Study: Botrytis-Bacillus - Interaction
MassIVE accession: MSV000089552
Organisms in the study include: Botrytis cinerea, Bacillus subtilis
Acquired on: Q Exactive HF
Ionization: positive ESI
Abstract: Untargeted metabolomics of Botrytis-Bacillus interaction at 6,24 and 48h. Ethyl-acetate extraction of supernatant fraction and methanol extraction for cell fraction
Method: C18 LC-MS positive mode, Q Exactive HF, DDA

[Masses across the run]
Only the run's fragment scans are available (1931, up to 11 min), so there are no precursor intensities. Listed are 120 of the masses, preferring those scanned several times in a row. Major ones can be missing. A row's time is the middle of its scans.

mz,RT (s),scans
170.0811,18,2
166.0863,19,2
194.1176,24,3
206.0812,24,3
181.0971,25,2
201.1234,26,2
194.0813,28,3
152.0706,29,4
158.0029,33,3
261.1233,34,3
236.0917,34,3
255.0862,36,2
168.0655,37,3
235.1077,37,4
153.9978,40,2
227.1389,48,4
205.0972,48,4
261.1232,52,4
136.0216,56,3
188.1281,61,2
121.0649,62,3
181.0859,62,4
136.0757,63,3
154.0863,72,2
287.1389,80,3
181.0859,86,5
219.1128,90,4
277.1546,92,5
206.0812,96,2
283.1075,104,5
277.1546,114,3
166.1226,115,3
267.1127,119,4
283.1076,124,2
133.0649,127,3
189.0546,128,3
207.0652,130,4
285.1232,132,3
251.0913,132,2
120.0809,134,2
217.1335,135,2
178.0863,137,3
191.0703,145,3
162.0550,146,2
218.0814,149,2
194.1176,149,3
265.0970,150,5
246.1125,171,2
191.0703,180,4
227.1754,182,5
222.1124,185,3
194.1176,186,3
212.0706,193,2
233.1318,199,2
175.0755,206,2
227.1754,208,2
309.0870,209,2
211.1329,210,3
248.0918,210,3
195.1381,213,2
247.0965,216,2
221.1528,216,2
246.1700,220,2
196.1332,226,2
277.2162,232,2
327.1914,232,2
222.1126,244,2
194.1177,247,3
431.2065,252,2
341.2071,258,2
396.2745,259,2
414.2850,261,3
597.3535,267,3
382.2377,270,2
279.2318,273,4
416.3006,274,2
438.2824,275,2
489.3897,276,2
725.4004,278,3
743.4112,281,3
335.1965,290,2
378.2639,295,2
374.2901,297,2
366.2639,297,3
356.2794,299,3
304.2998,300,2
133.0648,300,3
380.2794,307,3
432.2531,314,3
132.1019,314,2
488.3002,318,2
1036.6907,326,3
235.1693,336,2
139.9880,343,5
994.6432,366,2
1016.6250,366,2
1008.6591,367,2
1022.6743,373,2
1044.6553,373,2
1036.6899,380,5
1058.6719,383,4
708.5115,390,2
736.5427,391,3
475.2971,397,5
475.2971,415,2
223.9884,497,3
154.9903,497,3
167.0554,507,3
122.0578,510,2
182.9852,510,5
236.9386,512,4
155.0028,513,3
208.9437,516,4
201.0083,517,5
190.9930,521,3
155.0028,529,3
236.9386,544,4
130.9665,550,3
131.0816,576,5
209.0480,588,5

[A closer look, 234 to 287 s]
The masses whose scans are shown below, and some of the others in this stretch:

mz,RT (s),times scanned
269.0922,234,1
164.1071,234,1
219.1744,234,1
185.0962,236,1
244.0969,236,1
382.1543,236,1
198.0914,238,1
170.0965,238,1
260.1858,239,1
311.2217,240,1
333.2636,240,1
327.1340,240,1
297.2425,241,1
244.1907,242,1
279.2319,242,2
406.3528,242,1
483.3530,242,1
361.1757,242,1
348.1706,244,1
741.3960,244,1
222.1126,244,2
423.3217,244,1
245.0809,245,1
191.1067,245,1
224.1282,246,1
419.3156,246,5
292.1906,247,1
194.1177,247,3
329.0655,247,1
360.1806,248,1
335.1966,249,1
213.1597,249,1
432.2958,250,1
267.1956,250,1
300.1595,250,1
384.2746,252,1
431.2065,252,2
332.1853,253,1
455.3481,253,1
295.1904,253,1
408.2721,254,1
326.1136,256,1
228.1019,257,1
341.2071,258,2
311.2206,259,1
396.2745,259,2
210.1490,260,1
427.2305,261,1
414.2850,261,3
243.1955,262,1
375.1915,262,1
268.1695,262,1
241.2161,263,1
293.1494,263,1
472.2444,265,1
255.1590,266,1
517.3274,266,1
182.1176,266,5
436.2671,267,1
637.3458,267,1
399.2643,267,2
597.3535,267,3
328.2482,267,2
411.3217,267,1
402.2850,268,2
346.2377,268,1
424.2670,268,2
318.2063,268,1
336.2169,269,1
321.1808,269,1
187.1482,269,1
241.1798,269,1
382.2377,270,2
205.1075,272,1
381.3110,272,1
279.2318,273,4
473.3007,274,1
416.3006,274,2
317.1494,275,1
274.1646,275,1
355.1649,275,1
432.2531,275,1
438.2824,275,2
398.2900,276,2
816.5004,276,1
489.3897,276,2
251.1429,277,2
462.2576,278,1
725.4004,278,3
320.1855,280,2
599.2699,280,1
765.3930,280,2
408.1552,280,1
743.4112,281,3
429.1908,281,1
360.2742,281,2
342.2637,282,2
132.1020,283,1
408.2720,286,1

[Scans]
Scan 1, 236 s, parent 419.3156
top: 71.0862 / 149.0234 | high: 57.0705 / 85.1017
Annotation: Assigned product ions: 149.0234 C8H5O3+, 85.1017 C6H13+, 71.0862 C5H11+, 57.0705 C4H9+. Likely formula C26H42O4 ([M+H]+, ion C26H43O4+). Confidence 0.98. Class: Benzene and substituted derivatives.

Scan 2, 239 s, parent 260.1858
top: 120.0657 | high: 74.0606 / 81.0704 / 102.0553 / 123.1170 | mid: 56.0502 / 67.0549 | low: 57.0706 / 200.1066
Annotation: The ion is C13H26NO4+. Confidence 1.00. Class: Carboxylic acids and derivatives.

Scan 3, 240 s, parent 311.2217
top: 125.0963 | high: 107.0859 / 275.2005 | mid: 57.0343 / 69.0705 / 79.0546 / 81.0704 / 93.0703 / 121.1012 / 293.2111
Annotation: Assigned ions: 275.2005 C18H27O2+, 125.0963 C8H13O+, 107.0859 C8H11+, 93.0703 C7H9+, 81.0704 C6H9+, 69.0705 C5H9+. The ion is C18H31O4+. Confidence 1.00. Class: Fatty Acyls.

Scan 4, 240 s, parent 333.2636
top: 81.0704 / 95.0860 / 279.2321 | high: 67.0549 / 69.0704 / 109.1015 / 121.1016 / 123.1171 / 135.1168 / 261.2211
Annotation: Fragment formulas: 279.2321 C18H31O2+, 109.1015 C8H13+, 95.0860 C7H11+, 81.0704 C6H9+. Likely formula C18H36O5 ([M+H]+, ion C18H37O5+). Confidence 0.97. Class: Fatty Acyls.
Possible structures for C18H36O5 [M+H]+ (probability): CCCCCC(O)C(O)CC(O)CCCCCCCCC(=O)O (in silico) 5% | 9,10,13-trihydroxystearic acid, CCCCCC(O)CCC(O)C(O)CCCCCCCC(=O)O 4% | 9,12,13-trihydroxyoctadecanoic acid, CCCCCC(O)C(O)CCC(O)CCCCCCCC(=O)O (in silico) 3% | not listed 88%

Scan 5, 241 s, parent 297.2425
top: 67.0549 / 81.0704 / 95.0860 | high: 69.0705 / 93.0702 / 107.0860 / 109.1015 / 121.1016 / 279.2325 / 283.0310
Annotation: Elutes with scan 4, and the two masses fit one molecule, C18H36O5, as [M+H]+ there and [M+H-2H2O]+ here. Going by this scan only: Losses from the precursor: H2O to 279.2325. Tentatively the lipid FA 18:1;O2 (C18H34O4, [M+H-H2O]+). Confidence 0.54.

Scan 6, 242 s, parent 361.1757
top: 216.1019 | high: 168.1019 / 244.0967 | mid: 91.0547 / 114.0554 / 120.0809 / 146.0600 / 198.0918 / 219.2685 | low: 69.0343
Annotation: Peaks explained: 244.0967 C14H14NO3+, 216.1019 C13H14NO2+, 168.1019 C9H14NO2+. Level 4: C19H24N2O5 | [M+H]+.

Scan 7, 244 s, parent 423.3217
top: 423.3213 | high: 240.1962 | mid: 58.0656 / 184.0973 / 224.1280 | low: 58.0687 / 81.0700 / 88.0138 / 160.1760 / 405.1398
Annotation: Peaks explained: 240.1962 C14H26NO2+, 224.1280 C12H18NO3+, 184.0973 C9H14NO3+, 81.0700 C6H9+, 58.0656 C3H8N+. Likely formula C24H42N2O4 ([M+H]+, ion C24H43N2O4+). Confidence 0.87. Class: Carboxylic acids and derivatives.
Possible structures for C24H42N2O4 [M+H]+ (probability): CC1(C)CC2(CC(C)(C)N1)OC1(CCCCCCCCCCC1)N(CC(=O)O)C2=O (in silico) 15% | not listed 85%

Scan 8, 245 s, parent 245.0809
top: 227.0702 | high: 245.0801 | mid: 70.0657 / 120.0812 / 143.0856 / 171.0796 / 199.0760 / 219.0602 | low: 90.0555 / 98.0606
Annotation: Losses from the precursor: H2O to 227.0702, CH2O2 to 199.0760. Fragments with one fitting formula: 143.0856 C11H11+, 70.0657 C4H8N+. Formula: undetermined. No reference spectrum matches.

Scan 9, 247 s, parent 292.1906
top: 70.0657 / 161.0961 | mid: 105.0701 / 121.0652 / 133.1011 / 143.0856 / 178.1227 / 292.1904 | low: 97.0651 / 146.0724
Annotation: Assigned ions: 161.0961 C11H13O+, 70.0657 C4H8N+. Likely formula C17H25NO3 ([M+H]+, ion C17H26NO3+). Confidence 0.91.

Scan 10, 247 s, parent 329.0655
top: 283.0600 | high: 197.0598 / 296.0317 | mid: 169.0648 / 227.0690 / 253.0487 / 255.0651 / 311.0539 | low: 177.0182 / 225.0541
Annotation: Likely formula C17H12O7 ([M+H]+, ion C17H13O7+). Confidence 0.96.

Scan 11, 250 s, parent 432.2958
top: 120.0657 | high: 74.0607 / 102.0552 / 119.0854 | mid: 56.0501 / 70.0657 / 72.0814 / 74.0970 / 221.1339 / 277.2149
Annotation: Likely formula C22H41NO7 ([M+H]+, ion C22H42NO7+). Confidence 0.89. Class: Carboxylic acids and derivatives. A better scan would help confirm this.

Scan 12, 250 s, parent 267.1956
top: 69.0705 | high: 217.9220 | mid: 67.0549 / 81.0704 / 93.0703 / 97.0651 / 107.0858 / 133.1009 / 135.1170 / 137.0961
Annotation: Fragment formulas: 135.1170 C10H15+, 133.1009 C10H13+, 93.0703 C7H9+, 81.0704 C6H9+, 69.0705 C5H9+, 67.0549 C5H7+. The ion is C16H27O3+. Confidence 0.99.

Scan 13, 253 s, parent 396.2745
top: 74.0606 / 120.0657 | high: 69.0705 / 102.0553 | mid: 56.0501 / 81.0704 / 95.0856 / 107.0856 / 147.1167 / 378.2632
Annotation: Assigned ions: 120.0657 C4H10NO3+, 102.0553 C4H8NO2+, 81.0704 C6H9+, 74.0606 C3H8NO+, 69.0705 C5H9+, 56.0501 C3H6N+. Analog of FA 18:3 amide of threonine; mass difference +15.9949, +O. So [M+H]+ of C22H37NO5. Suggests an extra oxygen (hydroxylated or oxidized form). The formula is firmer than the structure.

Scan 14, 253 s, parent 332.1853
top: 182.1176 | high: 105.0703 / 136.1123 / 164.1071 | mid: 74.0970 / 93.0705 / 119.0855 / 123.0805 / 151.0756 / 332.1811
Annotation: Fragment formulas: 182.1176 C10H16NO2+, 136.1123 C9H14N+, 105.0703 C8H9+. The ion is C19H26NO4+. Confidence 1.00.

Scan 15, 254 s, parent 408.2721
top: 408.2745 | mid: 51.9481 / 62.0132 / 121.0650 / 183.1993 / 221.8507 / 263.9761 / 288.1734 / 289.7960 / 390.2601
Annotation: The ion is C21H39NNaO5+. Another ion of the same compound would help confirm this.

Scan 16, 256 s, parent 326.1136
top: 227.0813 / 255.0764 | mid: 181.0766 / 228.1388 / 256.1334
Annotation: Fragments: 255.0764 C14H11N2O3+, 227.0813 C13H11N2O2+, 181.0766 C12H9N2+. Likely formula C17H15N3O4 ([M+H]+, ion C17H16N3O4+). Confidence 1.00. Class: Harmala alkaloids.
Possible structures for C17H15N3O4 [M+H]+ (probability): CC(=O)c1nc(C(=O)NC(C)C(=O)O)cc2c1[nH]c1ccccc12 (in silico) 21% | not listed 79%

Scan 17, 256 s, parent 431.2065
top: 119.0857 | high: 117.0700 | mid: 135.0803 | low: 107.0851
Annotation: Assigned product ions: 135.0803 C9H11O+, 119.0857 C9H11+, 117.0700 C9H9+, 107.0851 C8H11+. Best ion formula, uncertain: C24H31O7+. Confidence 0.63.

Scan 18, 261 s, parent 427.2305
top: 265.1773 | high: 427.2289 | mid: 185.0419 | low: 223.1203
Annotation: Assigned ions: 265.1773 C14H26NaO3+, 185.0419 C6H10NaO5+. Likely formula C20H36O8 ([M+Na]+, ion C20H36NaO8+). Confidence 0.96. Class: Fatty Acyls.

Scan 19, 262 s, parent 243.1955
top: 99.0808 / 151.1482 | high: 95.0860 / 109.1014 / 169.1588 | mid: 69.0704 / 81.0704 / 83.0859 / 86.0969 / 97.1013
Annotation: Fragments: 151.1482 C11H19+, 99.0808 C6H11O+. The ion is C14H27O3+. Confidence 0.99.

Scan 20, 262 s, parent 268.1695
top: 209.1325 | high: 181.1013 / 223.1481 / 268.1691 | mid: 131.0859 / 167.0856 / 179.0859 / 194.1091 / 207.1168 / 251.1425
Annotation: Fragments: 223.1481 C17H19+, 209.1325 C16H17+, 181.1013 C14H13+. The ion is C18H22NO+. Confidence 0.99.

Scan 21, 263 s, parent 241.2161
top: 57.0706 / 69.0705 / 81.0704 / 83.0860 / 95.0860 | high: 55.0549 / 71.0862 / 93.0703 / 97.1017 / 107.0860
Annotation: The ion is C15H29O2+. Confidence 0.99.

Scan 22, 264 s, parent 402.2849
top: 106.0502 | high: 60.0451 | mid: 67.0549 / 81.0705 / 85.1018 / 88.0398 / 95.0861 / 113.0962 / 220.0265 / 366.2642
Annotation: Assigned ions: 106.0502 C3H8NO3+, 60.0451 C2H6NO+. Likely formula C21H39NO6 ([M+H]+, ion C21H40NO6+). Confidence 0.97. Class: Carboxylic acids and derivatives.

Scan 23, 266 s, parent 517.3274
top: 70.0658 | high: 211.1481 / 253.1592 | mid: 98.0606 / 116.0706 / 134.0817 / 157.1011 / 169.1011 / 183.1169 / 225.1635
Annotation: Best ion formula, uncertain: C29H45N2O6+. Another ion of the same compound would help confirm this. Confidence 0.67.

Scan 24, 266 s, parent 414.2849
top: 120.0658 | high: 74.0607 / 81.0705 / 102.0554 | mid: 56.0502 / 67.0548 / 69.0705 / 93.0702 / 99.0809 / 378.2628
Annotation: Fragment formulas: 120.0658 C4H10NO3+, 102.0554 C4H8NO2+, 81.0705 C6H9+, 74.0607 C3H8NO+. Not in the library, but it fragments like FA 18:3 amide of threonine offset by +34.0055 = +H2O2. Formula C22H39NO6, [M+H]+. The formula is firmer than the structure.

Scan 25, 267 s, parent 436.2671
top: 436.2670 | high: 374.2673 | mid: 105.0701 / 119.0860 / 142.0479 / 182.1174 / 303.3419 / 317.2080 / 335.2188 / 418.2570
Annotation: Peaks explained: 418.2570 C22H37NNaO5+, 374.2673 C21H37NNaO3+, 182.1174 C10H16NO2+, 142.0479 C4H9NNaO3+, 119.0860 C9H11+, 105.0701 C8H9+. Likely formula C22H39NO6 ([M+Na]+, ion C22H39NNaO6+). Confidence 0.94.

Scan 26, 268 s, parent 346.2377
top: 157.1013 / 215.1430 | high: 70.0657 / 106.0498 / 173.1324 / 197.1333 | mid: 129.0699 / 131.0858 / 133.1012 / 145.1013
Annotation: The ion is C21H32NO3+. Confidence 1.00.

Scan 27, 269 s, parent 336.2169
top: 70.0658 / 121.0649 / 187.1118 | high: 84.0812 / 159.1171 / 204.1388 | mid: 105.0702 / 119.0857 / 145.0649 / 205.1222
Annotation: Peaks explained: 187.1118 C13H15O+, 121.0649 C8H9O+, 70.0658 C4H8N+. Likely formula C19H29NO4 ([M+H]+, ion C19H30NO4+). Confidence 0.79.

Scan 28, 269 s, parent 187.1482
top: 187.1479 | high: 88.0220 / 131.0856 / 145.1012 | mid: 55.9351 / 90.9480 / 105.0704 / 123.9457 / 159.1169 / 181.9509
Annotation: Peaks explained: 159.1169 C12H15+, 145.1012 C11H13+, 131.0856 C10H11+, 105.0704 C8H9+. The ion is C14H19+. Confidence 0.97.

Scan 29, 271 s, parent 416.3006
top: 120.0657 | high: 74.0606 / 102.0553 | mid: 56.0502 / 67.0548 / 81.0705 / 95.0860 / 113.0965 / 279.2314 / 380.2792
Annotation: Assigned ions: 120.0657 C4H10NO3+, 102.0553 C4H8NO2+, 95.0860 C7H11+, 81.0705 C6H9+, 74.0606 C3H8NO+, 56.0502 C3H6N+. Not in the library, but it fragments like 3-hydroxyhexadecanoyl homoserine (CCCCCCCCCCCCCC(O)CC(=O)NC(CCO)C(=O)O) offset by +42.0106 = +C2H2O. Likely C22H41NO6, observed as [M+H]+. The formula is firmer than the structure.

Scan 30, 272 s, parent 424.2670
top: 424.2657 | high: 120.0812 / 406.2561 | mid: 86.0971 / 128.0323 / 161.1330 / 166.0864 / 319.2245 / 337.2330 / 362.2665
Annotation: Comes out with scan 22, and together they fit one molecule, C21H39NO6, as [M+H]+ there and [M+Na]+ here. That would make the ion C21H39NNaO6+.
Possible structures for C21H39NO6 [M+Na]+ (probability): O=C(O)CCCCCCCCCCCCCCCCC(=O)NC(CO)C(=O)O (in silico) 17% | not listed 83%

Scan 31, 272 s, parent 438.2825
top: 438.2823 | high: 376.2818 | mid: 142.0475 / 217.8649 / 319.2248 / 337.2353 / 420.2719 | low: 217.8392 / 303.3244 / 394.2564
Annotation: Elutes with scan 29, and the two masses fit one molecule, C22H41NO6, as [M+H]+ there and [M+Na]+ here. The ion is then C22H41NNaO6+.
Possible structures for C22H41NO6 [M+Na]+ (probability): CC(O)C(NC(=O)CCCCCCCC1OC1CCCCCCCCO)C(=O)O (in silico) 7% | CC(O)C(NC(=O)CCCCCCCCCCCCCCCCC(=O)O)C(=O)O (in silico) 6% | not listed 87%

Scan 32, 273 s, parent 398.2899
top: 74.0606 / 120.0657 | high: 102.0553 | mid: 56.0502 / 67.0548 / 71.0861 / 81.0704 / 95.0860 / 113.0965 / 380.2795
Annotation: Elutes with scan 29, and the two masses fit one molecule, C22H41NO6, as [M+H]+ there and [M+H-H2O]+ here. So this ion is probably C22H40NO5+.

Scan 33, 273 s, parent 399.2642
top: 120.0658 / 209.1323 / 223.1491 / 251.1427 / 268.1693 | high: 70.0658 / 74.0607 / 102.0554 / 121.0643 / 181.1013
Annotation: Best ion formula, uncertain: C24H35N2O3+. Another ion of the same compound would help confirm this. Confidence 0.67.

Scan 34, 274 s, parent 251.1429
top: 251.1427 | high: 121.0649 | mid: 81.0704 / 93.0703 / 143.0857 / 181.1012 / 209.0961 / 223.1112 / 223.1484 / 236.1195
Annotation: Peaks explained: 209.0961 C15H13O+, 181.1012 C14H13+, 143.0857 C11H11+, 121.0649 C8H9O+, 93.0703 C7H9+, 81.0704 C6H9+. The ion is C18H19O+. Possibly formed in the source. Confidence 0.99.

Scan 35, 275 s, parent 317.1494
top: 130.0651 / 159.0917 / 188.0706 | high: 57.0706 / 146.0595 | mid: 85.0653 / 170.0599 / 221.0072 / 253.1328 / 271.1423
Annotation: Assigned ions: 188.0706 C11H10NO2+, 159.0917 C10H11N2+, 130.0651 C9H8N+, 57.0706 C4H9+. Likely formula C17H20N2O4 ([M+H]+, ion C17H21N2O4+). Confidence 1.00.
Possible structures for C17H20N2O4 [M+H]+ (probability): CCC(C)C(=O)C(=O)NC(Cc1c[nH]c2ccccc12)C(=O)O 18% | CC(C)CC(=O)C(=O)NC(Cc1c[nH]c2ccccc12)C(=O)O (in silico) 9% | not listed 73%

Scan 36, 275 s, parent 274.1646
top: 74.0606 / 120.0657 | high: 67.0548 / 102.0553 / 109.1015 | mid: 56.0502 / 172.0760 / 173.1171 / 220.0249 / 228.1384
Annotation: Peaks explained: 120.0657 C4H10NO3+, 109.1015 C8H13+, 102.0553 C4H8NO2+, 74.0606 C3H8NO+, 67.0548 C5H7+, 56.0502 C3H6N+. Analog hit: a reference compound | CCCCCC(O)CC(=O)NC(CCO)C(=O)O | [M+H]+ | delta +12.0000 | +C. Likely C13H23NO5, observed as [M+H]+. The link is tentative.

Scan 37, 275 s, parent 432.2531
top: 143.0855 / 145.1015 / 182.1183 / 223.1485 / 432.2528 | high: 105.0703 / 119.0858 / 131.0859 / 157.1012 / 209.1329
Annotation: Fragments: 223.1485 C17H19+, 182.1183 C10H16NO2+, 143.0855 C11H11+. The ion is C28H34NO3+. Confidence 0.94.

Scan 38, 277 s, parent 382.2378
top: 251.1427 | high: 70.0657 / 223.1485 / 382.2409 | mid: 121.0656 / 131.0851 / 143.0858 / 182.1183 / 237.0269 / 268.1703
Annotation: Assigned ions: 251.1427 C18H19O+, 223.1485 C17H19+. The ion is C24H32NO3+. Confidence 0.96.

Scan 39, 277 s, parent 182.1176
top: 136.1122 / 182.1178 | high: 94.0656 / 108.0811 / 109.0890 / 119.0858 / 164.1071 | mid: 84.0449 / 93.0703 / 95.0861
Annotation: Peaks explained: 164.1071 C10H14NO+, 136.1122 C9H14N+, 119.0858 C9H11+, 108.0811 C7H10N+, 95.0861 C7H11+, 94.0656 C6H8N+. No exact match. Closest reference: 2-Hydroxy-N-phenylpropanamide, CC(O)C(=O)Nc1ccccc1 ([M+H]+ 166.0863), shifted by +16.0313 (+CH4). Likely C10H15NO2, observed as [M+H]+. The link is tentative.

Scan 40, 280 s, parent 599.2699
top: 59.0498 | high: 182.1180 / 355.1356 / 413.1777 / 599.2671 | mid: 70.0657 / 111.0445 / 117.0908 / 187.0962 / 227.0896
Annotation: Fragments with one fitting formula: 117.0908 C6H13O2+, 111.0445 C6H7O2+, 70.0657 C4H8N+. Formula: undetermined. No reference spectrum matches.

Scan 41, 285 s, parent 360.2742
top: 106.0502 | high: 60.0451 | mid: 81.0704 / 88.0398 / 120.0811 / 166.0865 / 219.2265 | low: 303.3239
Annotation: Peaks explained: 166.0865 C9H12NO2+, 120.0811 C8H10N+, 106.0502 C3H8NO3+, 88.0398 C3H6NO2+, 81.0704 C6H9+, 60.0451 C2H6NO+. Likely formula C19H37NO5 ([M+H]+, ion C19H38NO5+). Confidence 0.97. Class: Carboxylic acids and derivatives.

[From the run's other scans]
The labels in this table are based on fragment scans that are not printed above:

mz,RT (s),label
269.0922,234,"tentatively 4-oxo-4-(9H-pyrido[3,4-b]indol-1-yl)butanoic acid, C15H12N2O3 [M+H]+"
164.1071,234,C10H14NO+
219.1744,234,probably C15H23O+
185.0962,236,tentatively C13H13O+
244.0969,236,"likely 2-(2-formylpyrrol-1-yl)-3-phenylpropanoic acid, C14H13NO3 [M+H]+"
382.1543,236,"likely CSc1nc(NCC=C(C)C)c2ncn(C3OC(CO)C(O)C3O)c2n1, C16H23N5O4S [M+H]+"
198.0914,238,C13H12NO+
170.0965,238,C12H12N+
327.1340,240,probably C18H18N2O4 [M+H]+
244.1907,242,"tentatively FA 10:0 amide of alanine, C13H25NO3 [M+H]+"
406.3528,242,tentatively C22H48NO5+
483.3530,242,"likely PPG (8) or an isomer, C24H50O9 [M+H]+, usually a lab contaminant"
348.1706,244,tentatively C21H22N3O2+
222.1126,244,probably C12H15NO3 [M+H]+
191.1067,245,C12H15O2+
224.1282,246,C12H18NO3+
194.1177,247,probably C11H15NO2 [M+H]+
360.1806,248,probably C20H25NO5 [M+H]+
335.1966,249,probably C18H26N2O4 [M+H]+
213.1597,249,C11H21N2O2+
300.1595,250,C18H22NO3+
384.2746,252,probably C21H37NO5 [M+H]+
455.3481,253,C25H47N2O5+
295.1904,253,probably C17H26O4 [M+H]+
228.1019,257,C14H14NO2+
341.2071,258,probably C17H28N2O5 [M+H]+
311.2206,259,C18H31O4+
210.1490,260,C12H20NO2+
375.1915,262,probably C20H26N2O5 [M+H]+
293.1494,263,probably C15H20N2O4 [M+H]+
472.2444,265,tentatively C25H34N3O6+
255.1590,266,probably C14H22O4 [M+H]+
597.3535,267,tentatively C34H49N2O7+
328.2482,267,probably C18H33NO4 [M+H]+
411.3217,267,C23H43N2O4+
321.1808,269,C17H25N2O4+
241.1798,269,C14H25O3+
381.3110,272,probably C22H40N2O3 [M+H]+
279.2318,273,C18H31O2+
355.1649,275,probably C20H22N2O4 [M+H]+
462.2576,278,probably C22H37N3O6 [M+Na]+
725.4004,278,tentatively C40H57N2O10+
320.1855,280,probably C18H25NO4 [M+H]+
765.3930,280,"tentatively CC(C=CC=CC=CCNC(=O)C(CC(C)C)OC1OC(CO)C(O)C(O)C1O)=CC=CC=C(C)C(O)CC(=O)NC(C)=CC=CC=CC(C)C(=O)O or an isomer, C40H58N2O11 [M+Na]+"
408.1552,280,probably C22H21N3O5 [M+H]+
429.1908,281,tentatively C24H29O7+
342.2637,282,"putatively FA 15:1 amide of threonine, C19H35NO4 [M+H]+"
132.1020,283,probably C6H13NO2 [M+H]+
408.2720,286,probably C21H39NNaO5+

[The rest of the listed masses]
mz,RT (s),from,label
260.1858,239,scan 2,C13H26NO4+
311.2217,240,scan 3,C18H31O4+
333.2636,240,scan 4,probably C18H36O5 [M+H]+
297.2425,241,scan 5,"tentatively FA 18:1;O2, C18H34O4 [M+H-H2O]+"
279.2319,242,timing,probably [M+H-2H2O]+ of the molecule that gives 297.2425 (tentatively FA 18:1;O2)
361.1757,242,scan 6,probably C19H24N2O5 [M+H]+
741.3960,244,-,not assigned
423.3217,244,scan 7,probably C24H42N2O4 [M+H]+
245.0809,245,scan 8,not assigned
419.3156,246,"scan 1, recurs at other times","probably C26H42O4 [M+H]+ (perhaps background, or a peak's tail)"
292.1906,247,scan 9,probably C17H25NO3 [M+H]+
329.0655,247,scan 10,probably C17H12O7 [M+H]+
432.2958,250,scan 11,probably C22H41NO7 [M+H]+
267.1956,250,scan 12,C16H27O3+
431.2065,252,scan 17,tentatively C24H31O7+
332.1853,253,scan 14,C19H26NO4+
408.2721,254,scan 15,probably C21H39NNaO5+
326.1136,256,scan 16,probably C17H15N3O4 [M+H]+
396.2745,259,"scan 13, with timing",probably [M+H-H2O]+ of the molecule that gives 414.2850 (C22H39NO6)
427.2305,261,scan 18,probably C20H36O8 [M+Na]+
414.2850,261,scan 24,probably C22H39NO6 [M+H]+
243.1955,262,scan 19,C14H27O3+
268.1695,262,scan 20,C18H22NO+
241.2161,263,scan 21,C15H29O2+
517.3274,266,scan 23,tentatively C29H45N2O6+
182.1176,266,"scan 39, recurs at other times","probably C10H15NO2 [M+H]+ (perhaps background, or a peak's tail)"
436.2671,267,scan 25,probably C22H39NO6 [M+Na]+
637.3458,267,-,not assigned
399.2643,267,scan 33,tentatively C24H35N2O3+
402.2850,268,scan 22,probably C21H39NO6 [M+H]+
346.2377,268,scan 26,C21H32NO3+
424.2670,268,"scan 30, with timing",probably [M+Na]+ of the molecule that gives 402.2850 (C21H39NO6)
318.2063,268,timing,probably [M+H-H2O]+ of the molecule that gives 336.2169 (C19H29NO4)
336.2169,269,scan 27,probably C19H29NO4 [M+H]+
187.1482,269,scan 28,C14H19+
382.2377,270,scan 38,C24H32NO3+
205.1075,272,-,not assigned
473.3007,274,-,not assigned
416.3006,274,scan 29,probably C22H41NO6 [M+H]+
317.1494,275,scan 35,probably C17H20N2O4 [M+H]+
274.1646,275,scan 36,probably C13H23NO5 [M+H]+
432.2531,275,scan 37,C28H34NO3+
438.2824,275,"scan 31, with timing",probably [M+Na]+ of the molecule that gives 416.3006 (C22H41NO6)
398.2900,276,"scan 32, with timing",probably [M+H-H2O]+ of the molecule that gives 416.3006 (C22H41NO6)
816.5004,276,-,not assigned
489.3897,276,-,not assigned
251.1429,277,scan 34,C18H19O+
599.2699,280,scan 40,not assigned
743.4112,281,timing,probably [M+H]+ of the molecule that gives 765.3930 (C40H58N2O11)
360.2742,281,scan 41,probably C19H37NO5 [M+H]+

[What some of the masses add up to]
- At 241 s, 2 masses probably come from one molecule, tentatively FA 18:1;O2 (C18H34O4): 297.2425 [M+H-H2O]+ and 279.2319 [M+H-2H2O]+.
- At 261 s, 2 masses probably come from one molecule, C22H39NO6: 414.2850 [M+H]+ and 396.2745 [M+H-H2O]+.
- At 268 s, 2 masses probably come from one molecule, C21H39NO6: 402.2850 [M+H]+ and 424.2670 [M+Na]+.
- At 269 s, 2 masses probably come from one molecule, C19H29NO4: 336.2169 [M+H]+ and 318.2063 [M+H-H2O]+.
- At 274 s, 3 masses probably come from one molecule, C22H41NO6: 416.3006 [M+H]+, 438.2824 [M+Na]+ and 398.2900 [M+H-H2O]+.
- At 280 s, 2 masses probably come from one molecule, tentatively CC(C=CC=CC=CCNC(=O)C(CC(C)C)OC1OC(CO)C(O)C(O)C1O)=CC=CC=C(C)C(O)CC(=O)NC(C)=CC=CC=CC(C)C(=O)O or an isomer (C40H58N2O11): 765.3930 [M+Na]+ and 743.4112 [M+H]+.